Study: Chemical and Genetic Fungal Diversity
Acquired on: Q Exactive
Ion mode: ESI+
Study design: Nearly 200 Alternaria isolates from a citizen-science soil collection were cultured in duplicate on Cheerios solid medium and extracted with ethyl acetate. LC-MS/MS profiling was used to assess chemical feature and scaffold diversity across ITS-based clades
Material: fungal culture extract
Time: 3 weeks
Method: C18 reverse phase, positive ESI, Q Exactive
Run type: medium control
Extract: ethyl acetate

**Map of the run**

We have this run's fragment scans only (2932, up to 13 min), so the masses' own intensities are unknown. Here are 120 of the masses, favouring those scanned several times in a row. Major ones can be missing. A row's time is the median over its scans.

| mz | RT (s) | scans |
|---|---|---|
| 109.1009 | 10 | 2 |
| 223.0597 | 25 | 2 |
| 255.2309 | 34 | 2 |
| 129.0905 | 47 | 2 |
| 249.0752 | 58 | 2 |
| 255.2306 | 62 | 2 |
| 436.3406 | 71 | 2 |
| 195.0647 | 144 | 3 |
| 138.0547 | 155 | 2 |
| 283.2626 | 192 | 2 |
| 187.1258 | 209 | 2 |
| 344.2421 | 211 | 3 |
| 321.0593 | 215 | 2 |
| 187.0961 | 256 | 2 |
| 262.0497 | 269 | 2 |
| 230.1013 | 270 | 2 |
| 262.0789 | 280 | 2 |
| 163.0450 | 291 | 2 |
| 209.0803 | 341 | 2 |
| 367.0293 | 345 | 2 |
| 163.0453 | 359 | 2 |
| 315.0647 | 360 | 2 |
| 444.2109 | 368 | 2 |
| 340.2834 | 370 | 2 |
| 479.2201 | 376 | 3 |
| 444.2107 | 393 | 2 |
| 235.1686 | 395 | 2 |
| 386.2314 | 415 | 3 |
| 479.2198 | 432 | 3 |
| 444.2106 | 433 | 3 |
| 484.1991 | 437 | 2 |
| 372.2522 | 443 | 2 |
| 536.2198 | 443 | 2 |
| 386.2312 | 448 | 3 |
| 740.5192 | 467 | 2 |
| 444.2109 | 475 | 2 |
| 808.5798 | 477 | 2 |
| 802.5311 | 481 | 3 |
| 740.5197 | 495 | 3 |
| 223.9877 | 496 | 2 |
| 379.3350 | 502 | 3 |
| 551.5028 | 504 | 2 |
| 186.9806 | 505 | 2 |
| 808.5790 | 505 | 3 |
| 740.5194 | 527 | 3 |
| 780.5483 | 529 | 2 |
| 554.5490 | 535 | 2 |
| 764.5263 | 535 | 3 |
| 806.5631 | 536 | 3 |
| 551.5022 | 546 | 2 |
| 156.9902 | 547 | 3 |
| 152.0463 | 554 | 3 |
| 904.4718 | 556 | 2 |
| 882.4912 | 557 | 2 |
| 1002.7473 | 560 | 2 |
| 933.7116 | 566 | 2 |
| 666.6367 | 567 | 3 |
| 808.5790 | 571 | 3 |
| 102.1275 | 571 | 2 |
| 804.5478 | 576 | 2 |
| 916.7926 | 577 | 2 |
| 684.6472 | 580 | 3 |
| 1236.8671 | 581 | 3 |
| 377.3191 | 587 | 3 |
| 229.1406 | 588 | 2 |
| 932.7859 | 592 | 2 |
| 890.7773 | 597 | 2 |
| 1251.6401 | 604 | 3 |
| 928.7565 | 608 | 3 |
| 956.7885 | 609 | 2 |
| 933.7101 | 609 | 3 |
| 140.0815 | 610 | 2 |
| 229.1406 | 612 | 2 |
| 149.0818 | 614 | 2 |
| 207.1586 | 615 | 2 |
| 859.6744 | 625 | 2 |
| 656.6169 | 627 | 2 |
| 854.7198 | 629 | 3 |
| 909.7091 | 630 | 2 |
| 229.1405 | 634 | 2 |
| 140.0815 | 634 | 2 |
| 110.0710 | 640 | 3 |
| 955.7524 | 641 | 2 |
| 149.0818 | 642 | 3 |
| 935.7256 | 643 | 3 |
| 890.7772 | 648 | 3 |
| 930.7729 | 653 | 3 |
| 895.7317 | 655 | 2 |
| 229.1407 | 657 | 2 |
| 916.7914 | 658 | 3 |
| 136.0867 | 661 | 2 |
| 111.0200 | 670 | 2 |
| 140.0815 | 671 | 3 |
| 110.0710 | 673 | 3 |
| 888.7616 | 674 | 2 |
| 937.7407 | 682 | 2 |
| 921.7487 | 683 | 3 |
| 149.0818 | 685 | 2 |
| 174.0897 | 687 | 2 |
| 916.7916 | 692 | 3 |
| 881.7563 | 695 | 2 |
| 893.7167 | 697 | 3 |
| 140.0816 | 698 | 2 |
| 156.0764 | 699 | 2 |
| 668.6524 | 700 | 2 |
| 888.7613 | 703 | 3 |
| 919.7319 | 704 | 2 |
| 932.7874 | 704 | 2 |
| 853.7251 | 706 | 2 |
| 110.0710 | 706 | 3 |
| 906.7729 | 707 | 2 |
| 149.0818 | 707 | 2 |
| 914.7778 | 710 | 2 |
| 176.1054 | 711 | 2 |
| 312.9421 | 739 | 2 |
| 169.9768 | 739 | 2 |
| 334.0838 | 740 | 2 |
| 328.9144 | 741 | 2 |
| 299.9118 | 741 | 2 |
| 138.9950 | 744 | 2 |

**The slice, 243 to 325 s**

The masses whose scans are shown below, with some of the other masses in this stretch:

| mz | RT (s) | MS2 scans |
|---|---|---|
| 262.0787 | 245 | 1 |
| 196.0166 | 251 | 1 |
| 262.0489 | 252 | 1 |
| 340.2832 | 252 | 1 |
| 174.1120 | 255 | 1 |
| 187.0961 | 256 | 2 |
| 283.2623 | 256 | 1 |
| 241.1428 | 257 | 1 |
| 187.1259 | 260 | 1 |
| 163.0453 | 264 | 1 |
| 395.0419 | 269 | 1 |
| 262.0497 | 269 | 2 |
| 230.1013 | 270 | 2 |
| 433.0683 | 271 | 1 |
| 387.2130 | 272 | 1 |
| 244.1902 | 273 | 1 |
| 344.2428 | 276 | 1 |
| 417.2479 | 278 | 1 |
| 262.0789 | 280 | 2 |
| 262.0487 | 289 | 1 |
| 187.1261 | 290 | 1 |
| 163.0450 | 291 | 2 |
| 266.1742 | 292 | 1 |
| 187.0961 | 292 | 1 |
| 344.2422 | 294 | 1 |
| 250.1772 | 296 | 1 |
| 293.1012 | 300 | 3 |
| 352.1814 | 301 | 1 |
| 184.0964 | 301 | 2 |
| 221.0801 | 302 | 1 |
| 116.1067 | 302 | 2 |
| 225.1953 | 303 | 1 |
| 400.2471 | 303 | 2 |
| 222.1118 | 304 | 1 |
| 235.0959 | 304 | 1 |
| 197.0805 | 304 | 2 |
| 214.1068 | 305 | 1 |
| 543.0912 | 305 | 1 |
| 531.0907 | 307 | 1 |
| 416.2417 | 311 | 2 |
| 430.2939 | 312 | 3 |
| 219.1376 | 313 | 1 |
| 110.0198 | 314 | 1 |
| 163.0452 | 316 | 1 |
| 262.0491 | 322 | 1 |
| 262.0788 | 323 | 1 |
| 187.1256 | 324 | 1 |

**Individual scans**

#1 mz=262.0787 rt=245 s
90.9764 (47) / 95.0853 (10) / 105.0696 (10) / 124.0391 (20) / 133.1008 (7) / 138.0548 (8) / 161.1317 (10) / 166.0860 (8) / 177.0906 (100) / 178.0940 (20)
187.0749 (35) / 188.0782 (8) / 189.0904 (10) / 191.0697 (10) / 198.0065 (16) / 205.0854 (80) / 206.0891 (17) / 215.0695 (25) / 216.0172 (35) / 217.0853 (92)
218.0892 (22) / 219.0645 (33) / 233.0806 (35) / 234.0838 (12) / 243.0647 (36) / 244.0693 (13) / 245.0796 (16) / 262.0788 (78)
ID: C14H13O5+; most likely C14H12O5 as [M+H]+. No structure assigned. What was isolated is the M+1 isotope of that ion. Estimated probability 0.77.

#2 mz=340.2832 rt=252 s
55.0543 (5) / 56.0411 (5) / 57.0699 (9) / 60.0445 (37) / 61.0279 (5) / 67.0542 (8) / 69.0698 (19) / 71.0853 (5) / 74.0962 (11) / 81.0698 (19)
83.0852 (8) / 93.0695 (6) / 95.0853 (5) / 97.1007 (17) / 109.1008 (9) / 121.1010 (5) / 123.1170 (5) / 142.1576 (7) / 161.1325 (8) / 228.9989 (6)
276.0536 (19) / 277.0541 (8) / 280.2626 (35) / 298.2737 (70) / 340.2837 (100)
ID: C20H38NO3+; most likely C20H37NO3 as [M+H]+. No structure assigned. Estimated probability 0.76. Likely class: Fatty Acyls.
Peaks: 55.0543 C4H7+; 57.0699 C4H9+; 60.0445 C2H6NO+; 61.0279 C2H5O2+; 67.0542 C5H7+; 69.0698 C5H9+; 71.0853 C5H11+; 74.0962 C4H12N+; 81.0698 C6H9+; 83.0852 C6H11+; 93.0695 C7H9+; 95.0853 C7H11+; 97.1007 C7H13+; 109.1008 C8H13+; 121.1010 C9H13+; 123.1170 C9H15+; 161.1325 C12H17+; 280.2626 C18H34NO+; 298.2737 C18H36NO2+; 340.2837 precursor

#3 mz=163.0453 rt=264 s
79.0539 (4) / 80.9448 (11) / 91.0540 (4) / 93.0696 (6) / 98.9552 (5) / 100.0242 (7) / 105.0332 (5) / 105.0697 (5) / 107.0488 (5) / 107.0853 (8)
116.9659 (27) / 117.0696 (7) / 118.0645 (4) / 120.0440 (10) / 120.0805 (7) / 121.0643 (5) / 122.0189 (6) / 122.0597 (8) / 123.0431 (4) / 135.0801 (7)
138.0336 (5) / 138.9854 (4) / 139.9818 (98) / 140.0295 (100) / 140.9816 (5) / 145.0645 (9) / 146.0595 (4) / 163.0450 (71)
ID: Fragments with one fitting formula: 117.0696 C9H9+.

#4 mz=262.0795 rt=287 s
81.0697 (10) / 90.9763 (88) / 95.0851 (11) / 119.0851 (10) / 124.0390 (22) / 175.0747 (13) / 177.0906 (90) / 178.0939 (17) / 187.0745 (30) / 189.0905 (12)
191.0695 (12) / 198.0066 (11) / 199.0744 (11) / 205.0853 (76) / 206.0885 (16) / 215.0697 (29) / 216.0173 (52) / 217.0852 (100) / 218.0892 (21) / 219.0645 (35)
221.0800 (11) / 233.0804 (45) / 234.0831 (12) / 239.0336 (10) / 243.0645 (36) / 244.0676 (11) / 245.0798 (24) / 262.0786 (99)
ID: Fragments with one fitting formula: 124.0390 C6H6NO2+, 81.0697 C6H9+.

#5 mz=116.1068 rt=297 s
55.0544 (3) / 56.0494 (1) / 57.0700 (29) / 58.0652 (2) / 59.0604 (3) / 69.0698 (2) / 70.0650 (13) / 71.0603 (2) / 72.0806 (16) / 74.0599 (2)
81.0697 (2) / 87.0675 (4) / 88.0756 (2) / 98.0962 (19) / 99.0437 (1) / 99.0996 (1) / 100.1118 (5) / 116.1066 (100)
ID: The ion is C6H14NO+. Estimated probability 1.00.
Peaks: 55.0544 C4H7+; 56.0494 C3H6N+; 57.0700 C4H9+; 58.0652 C3H8N+; 69.0698 C5H9+; 70.0650 C4H8N+; 72.0806 C4H10N+; 74.0599 C3H8NO+; 81.0697 C6H9+; 88.0756 C4H10NO+; 98.0962 C6H12N+; 116.1066 precursor

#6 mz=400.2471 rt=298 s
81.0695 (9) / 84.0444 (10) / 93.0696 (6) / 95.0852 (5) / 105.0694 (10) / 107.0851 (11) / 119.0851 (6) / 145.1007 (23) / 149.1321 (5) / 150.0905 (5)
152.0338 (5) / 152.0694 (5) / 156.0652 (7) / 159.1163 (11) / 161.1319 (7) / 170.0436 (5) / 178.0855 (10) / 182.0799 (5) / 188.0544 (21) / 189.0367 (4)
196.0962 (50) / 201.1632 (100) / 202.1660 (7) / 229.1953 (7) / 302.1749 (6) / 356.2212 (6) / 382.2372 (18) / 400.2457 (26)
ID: C24H33NO4, [M+H]+: Altersetin or an isomer (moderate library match). CC=CC=CC1C=CC2CC(C)CCC2C1(C)C(O)=C1C(=O)C(C(C)O)N=C1O The spectrum does not separate it from CC=CC=CC1C=CC2CC(C)CCC2C1(C)C(=O)c1c(O)[nH]c(C(C)O)c1O. (Organoheterocyclic compounds / Pyrrolines).
Peaks: 81.0695 C6H9+; 84.0444 C4H6NO+; 93.0696 C7H9+; 95.0852 C7H11+; 105.0694 C8H9+; 107.0851 C8H11+; 119.0851 C9H11+; 145.1007 C11H13+; 152.0338 C7H6NO3+; 152.0694 C8H10NO2+; 156.0652 C7H10NO3+; 159.1163 C12H15+; 161.1319 C12H17+; 170.0436 C7H8NO4+; 178.0855 C10H12NO2+; 182.0799 C9H12NO3+; 196.0962 C10H14NO3+; 201.1632 C15H21+; 302.1749 C18H24NO3+; 382.2372 C24H32NO3+; 400.2457 precursor

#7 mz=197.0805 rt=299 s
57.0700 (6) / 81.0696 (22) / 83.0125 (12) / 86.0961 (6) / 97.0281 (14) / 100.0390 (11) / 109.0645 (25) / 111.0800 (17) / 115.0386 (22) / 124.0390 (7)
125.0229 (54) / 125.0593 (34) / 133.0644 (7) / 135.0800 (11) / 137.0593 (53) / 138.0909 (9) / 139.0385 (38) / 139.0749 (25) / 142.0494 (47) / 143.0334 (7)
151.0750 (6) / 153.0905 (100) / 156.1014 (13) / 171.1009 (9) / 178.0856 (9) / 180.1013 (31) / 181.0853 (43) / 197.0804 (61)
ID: The ion is C10H13O4+. Estimated probability 0.99.
Peaks: 57.0700 C4H9+; 81.0696 C6H9+; 83.0125 C4H3O2+; 97.0281 C5H5O2+; 109.0645 C7H9O+; 111.0800 C7H11O+; 115.0386 C5H7O3+; 125.0229 C6H5O3+; 125.0593 C7H9O2+; 133.0644 C9H9O+; 135.0800 C9H11O+; 137.0593 C8H9O2+; 139.0385 C7H7O3+; 139.0749 C8H11O2+; 143.0334 C6H7O4+; 151.0750 C9H11O2+; 153.0905 C9H13O2+; 197.0804 precursor

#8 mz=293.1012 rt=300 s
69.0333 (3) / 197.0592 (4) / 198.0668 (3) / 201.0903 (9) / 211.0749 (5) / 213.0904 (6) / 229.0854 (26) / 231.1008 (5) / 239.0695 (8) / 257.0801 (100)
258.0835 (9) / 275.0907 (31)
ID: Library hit: Altenuene; C15H16O6; [M+H]+; COc1cc(O)c2c(c1)C1=CC(O)C(O)CC1(C)OC2=O. (Organoheterocyclic compounds / Benzopyrans).
Peaks: 69.0333 C4H5O+; 197.0592 C13H9O2+; 201.0903 C13H13O2+; 211.0749 C14H11O2+; 213.0904 C14H13O2+; 229.0854 C14H13O3+; 231.1008 C14H15O3+; 239.0695 C15H11O3+; 257.0801 C15H13O4+; 275.0907 C15H15O5+

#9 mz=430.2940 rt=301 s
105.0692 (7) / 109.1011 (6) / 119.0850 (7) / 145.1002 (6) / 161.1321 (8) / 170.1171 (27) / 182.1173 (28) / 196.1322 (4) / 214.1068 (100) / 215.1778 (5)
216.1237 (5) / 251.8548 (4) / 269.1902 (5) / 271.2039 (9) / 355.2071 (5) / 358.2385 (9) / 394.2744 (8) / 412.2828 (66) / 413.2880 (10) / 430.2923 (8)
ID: [M+H]+ of C26H39NO4; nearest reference CCC(C)c1c(O)c(C(=O)C2C3C(C)CC(C)CC3C=CC2C2(C)OC2C)c(O)n1C, or a close isomer.
Peaks: 105.0692 C8H9+; 109.1011 C8H13+; 119.0850 C9H11+; 145.1002 C11H13+; 161.1321 C12H17+; 170.1171 C9H16NO2+; 182.1173 C10H16NO2+; 196.1322 C11H18NO2+; 214.1068 C10H16NO4+; 394.2744 C26H36NO2+; 412.2828 C26H38NO3+; 430.2923 precursor

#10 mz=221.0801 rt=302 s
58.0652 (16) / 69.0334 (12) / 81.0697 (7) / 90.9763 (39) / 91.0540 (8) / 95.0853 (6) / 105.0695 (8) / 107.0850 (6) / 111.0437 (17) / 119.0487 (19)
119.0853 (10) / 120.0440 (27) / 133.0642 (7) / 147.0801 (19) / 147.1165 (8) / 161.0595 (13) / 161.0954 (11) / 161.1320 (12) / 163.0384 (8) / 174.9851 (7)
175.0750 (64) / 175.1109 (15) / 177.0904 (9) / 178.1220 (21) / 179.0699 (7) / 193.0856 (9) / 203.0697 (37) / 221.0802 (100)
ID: The ion is C12H13O4+. Estimated probability 1.00.
Peaks: 69.0334 C4H5O+; 81.0697 C6H9+; 91.0540 C7H7+; 105.0695 C8H9+; 107.0850 C8H11+; 111.0437 C6H7O2+; 119.0487 C8H7O+; 119.0853 C9H11+; 133.0642 C9H9O+; 147.0801 C10H11O+; 161.0595 C10H9O2+; 163.0384 C9H7O3+; 175.0750 C11H11O2+; 177.0904 C11H13O2+; 179.0699 C10H11O3+; 193.0856 C11H13O3+; 203.0697 C12H11O3+; 221.0802 precursor

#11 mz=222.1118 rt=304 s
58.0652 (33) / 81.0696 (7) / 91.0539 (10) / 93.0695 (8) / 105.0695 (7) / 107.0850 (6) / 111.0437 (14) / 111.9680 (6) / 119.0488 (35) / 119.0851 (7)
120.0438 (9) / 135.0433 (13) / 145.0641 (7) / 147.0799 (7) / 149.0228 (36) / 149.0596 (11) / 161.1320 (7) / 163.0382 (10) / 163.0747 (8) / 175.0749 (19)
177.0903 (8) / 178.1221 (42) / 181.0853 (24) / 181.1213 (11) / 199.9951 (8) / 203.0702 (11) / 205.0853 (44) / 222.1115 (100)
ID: The ion is C12H16NO3+. Estimated probability 0.99.
Peaks: 81.0696 C6H9+; 91.0539 C7H7+; 93.0695 C7H9+; 105.0695 C8H9+; 107.0850 C8H11+; 111.0437 C6H7O2+; 119.0488 C8H7O+; 119.0851 C9H11+; 135.0433 C8H7O2+; 145.0641 C10H9O+; 147.0799 C10H11O+; 149.0228 C8H5O3+; 149.0596 C9H9O2+; 163.0382 C9H7O3+; 163.0747 C10H11O2+; 175.0749 C11H11O2+; 177.0903 C11H13O2+; 178.1221 C11H16NO+; 181.0853 C10H13O3+; 205.0853 C12H13O3+; 222.1115 precursor

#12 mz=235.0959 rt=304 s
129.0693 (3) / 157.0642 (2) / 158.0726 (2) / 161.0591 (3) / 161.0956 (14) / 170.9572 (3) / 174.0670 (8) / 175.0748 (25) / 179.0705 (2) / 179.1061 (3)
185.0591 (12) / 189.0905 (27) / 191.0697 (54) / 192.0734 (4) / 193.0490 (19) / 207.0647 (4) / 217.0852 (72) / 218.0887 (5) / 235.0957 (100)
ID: C13H15O4+; most likely C13H14O4 as [M+H]+. No structure assigned. Estimated probability 0.83.
Peaks: 129.0693 C10H9+; 161.0956 C11H13O+; 174.0670 C11H10O2+•; 175.0748 C11H11O2+; 179.1061 C11H15O2+; 185.0591 C12H9O2+; 189.0905 C12H13O2+; 191.0697 C11H11O3+; 193.0490 C10H9O4+; 207.0647 C11H11O4+; 217.0852 C13H13O3+; 235.0957 precursor

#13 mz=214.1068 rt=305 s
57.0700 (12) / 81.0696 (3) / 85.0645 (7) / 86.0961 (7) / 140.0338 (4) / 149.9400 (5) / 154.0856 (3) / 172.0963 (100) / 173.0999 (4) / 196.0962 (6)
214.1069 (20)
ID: The ion is C10H16NO4+. Estimated probability 1.00.
Peaks: 57.0700 C4H9+; 85.0645 C5H9O+; 86.0961 C5H12N+; 140.0338 C6H6NO3+; 172.0963 C8H14NO3+; 196.0962 C10H14NO3+; 214.1069 precursor

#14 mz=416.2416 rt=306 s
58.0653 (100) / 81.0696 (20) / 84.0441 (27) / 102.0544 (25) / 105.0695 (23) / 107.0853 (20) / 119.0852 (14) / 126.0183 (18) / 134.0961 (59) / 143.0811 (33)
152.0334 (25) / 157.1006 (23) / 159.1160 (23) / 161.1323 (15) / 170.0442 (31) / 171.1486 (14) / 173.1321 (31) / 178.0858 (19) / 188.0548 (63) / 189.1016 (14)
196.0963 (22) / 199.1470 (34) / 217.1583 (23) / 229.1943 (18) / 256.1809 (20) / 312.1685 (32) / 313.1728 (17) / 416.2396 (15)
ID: C24H34NO5+; most likely C24H33NO5 as [M+H]+. No structure assigned. Estimated probability 0.89.
Peaks: 58.0653 C3H8N+; 81.0696 C6H9+; 84.0441 C4H6NO+; 102.0544 C4H8NO2+; 105.0695 C8H9+; 107.0853 C8H11+; 119.0852 C9H11+; 126.0183 C5H4NO3+; 134.0961 C9H12N+; 152.0334 C7H6NO3+; 157.1006 C12H13+; 159.1160 C12H15+; 161.1323 C12H17+; 170.0442 C7H8NO4+; 173.1321 C13H17+; 178.0858 C10H12NO2+; 188.0548 C7H10NO5+; 196.0963 C10H14NO3+; 199.1470 C15H19+; 217.1583 C15H21O+; 229.1943 C17H25+; 256.1809 C18H24O+•; 416.2396 precursor

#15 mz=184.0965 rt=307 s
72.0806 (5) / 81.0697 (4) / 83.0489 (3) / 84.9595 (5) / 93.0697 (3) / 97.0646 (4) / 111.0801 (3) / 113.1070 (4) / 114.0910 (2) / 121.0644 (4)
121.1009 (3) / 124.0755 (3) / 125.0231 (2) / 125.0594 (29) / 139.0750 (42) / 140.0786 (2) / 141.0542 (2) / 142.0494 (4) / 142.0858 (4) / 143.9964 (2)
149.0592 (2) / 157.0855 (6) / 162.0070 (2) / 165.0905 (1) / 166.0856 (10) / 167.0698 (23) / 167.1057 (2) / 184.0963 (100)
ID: The ion is C9H14NO3+. Estimated probability 1.00.
Peaks: 72.0806 C4H10N+; 81.0697 C6H9+; 83.0489 C5H7O+; 93.0697 C7H9+; 97.0646 C6H9O+; 111.0801 C7H11O+; 114.0910 C6H12NO+; 121.0644 C8H9O+; 124.0755 C7H10NO+; 125.0594 C7H9O2+; 139.0750 C8H11O2+; 141.0542 C7H9O3+; 142.0494 C6H8NO3+; 142.0858 C7H12NO2+; 157.0855 C8H13O3+; 166.0856 C9H12NO2+; 167.0698 C9H11O3+; 184.0963 precursor

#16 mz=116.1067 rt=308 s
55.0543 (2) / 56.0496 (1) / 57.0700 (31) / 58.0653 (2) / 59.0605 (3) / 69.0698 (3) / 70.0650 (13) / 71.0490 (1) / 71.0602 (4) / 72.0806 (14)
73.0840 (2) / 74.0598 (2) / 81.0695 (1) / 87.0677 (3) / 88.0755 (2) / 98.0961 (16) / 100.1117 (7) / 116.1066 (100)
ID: The ion is C6H14NO+. Estimated probability 1.00.
Peaks: 55.0543 C4H7+; 56.0496 C3H6N+; 57.0700 C4H9+; 58.0653 C3H8N+; 69.0698 C5H9+; 70.0650 C4H8N+; 72.0806 C4H10N+; 74.0598 C3H8NO+; 81.0695 C6H9+; 88.0755 C4H10NO+; 98.0961 C6H12N+; 116.1066 precursor

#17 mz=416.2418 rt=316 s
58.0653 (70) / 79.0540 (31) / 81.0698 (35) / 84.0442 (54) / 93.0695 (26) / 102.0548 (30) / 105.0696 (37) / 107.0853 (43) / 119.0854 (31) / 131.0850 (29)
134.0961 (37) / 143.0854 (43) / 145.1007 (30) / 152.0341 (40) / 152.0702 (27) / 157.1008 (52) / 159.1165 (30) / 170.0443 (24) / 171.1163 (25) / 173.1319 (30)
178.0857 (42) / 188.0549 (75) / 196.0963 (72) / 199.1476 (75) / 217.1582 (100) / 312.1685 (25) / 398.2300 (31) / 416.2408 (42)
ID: The ion is C24H34NO5+. Estimated probability 1.00.
Peaks: 58.0653 C3H8N+; 79.0540 C6H7+; 81.0698 C6H9+; 84.0442 C4H6NO+; 93.0695 C7H9+; 102.0548 C4H8NO2+; 105.0696 C8H9+; 107.0853 C8H11+; 119.0854 C9H11+; 131.0850 C10H11+; 134.0961 C9H12N+; 143.0854 C11H11+; 145.1007 C11H13+; 152.0341 C7H6NO3+; 152.0702 C8H10NO2+; 157.1008 C12H13+; 159.1165 C12H15+; 170.0443 C7H8NO4+; 171.1163 C13H15+; 173.1319 C13H17+; 178.0857 C10H12NO2+; 188.0549 C7H10NO5+; 196.0963 C10H14NO3+; 199.1476 C15H19+; 217.1582 C15H21O+; 398.2300 C24H32NO4+; 416.2408 precursor

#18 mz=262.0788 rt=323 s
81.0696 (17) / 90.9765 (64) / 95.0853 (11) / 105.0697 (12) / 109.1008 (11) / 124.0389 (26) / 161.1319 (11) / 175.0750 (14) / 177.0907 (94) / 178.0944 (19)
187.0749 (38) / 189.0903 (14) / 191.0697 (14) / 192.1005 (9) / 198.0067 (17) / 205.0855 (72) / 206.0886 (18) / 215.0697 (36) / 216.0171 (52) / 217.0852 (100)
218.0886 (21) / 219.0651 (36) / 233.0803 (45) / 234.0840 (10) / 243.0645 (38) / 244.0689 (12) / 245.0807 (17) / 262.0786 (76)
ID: Best ion formula, uncertain: C14H13O5+. What was isolated is the M+1 isotope of that ion. Estimated probability 0.63.

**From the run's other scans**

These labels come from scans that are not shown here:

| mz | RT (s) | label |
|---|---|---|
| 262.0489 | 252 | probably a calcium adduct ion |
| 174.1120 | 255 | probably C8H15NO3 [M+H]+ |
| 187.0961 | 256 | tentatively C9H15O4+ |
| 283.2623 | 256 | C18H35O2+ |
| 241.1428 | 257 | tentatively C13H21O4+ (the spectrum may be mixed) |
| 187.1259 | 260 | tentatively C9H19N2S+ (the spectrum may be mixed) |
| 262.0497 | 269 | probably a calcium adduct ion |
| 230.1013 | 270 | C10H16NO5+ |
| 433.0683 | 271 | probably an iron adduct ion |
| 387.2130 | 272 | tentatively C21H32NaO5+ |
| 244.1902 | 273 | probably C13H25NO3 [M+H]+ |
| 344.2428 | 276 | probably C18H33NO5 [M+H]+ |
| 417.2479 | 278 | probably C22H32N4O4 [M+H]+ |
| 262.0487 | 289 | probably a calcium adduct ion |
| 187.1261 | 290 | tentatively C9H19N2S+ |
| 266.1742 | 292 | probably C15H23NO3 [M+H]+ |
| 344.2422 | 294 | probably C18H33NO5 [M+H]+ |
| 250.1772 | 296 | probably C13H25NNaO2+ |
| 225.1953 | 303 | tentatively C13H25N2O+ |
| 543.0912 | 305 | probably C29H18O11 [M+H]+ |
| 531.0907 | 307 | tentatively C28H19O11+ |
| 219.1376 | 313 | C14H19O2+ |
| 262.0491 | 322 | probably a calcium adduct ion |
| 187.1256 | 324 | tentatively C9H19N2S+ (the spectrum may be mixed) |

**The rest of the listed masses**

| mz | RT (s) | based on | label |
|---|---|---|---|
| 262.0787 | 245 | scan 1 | perhaps an isotope peak of C14H13O5+ |
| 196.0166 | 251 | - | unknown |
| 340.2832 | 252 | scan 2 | probably C20H37NO3 [M+H]+ |
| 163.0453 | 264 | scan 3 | unknown |
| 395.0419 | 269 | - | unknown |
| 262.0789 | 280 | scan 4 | unknown |
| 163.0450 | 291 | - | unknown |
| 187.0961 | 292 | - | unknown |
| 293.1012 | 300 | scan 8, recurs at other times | putatively Altenuene, C15H16O6 [M+H]+ (perhaps background, or a peak's tail) |
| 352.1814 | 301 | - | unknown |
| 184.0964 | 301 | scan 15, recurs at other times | C9H14NO3+ (perhaps background, or a peak's tail) |
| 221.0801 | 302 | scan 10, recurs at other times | C12H13O4+ (perhaps background, or a peak's tail) |
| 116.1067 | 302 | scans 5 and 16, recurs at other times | C6H14NO+ (perhaps background, or a peak's tail) |
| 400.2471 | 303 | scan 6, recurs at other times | tentatively Altersetin or an isomer, C24H33NO4 [M+H]+ (perhaps background, or a peak's tail) |
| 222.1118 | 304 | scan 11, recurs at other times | C12H16NO3+ (perhaps background, or a peak's tail) |
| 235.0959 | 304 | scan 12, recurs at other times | probably C13H14O4 [M+H]+ (perhaps background, or a peak's tail) |
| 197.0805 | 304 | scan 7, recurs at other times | C10H13O4+ (perhaps background, or a peak's tail) |
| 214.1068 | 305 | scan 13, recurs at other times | C10H16NO4+ (perhaps background, or a peak's tail) |
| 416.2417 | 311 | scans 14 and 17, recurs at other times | probably C24H33NO5 [M+H]+ (perhaps background, or a peak's tail) |
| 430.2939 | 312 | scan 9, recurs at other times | tentatively CCC(C)c1c(O)c(C(=O)C2C3C(C)CC(C)CC3C=CC2C2(C)OC2C)c(O)n1C or an isomer, C26H39NO4 [M+H]+ (perhaps background, or a peak's tail) |
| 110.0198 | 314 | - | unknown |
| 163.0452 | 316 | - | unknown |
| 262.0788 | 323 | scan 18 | perhaps an isotope peak of C14H13O5+ |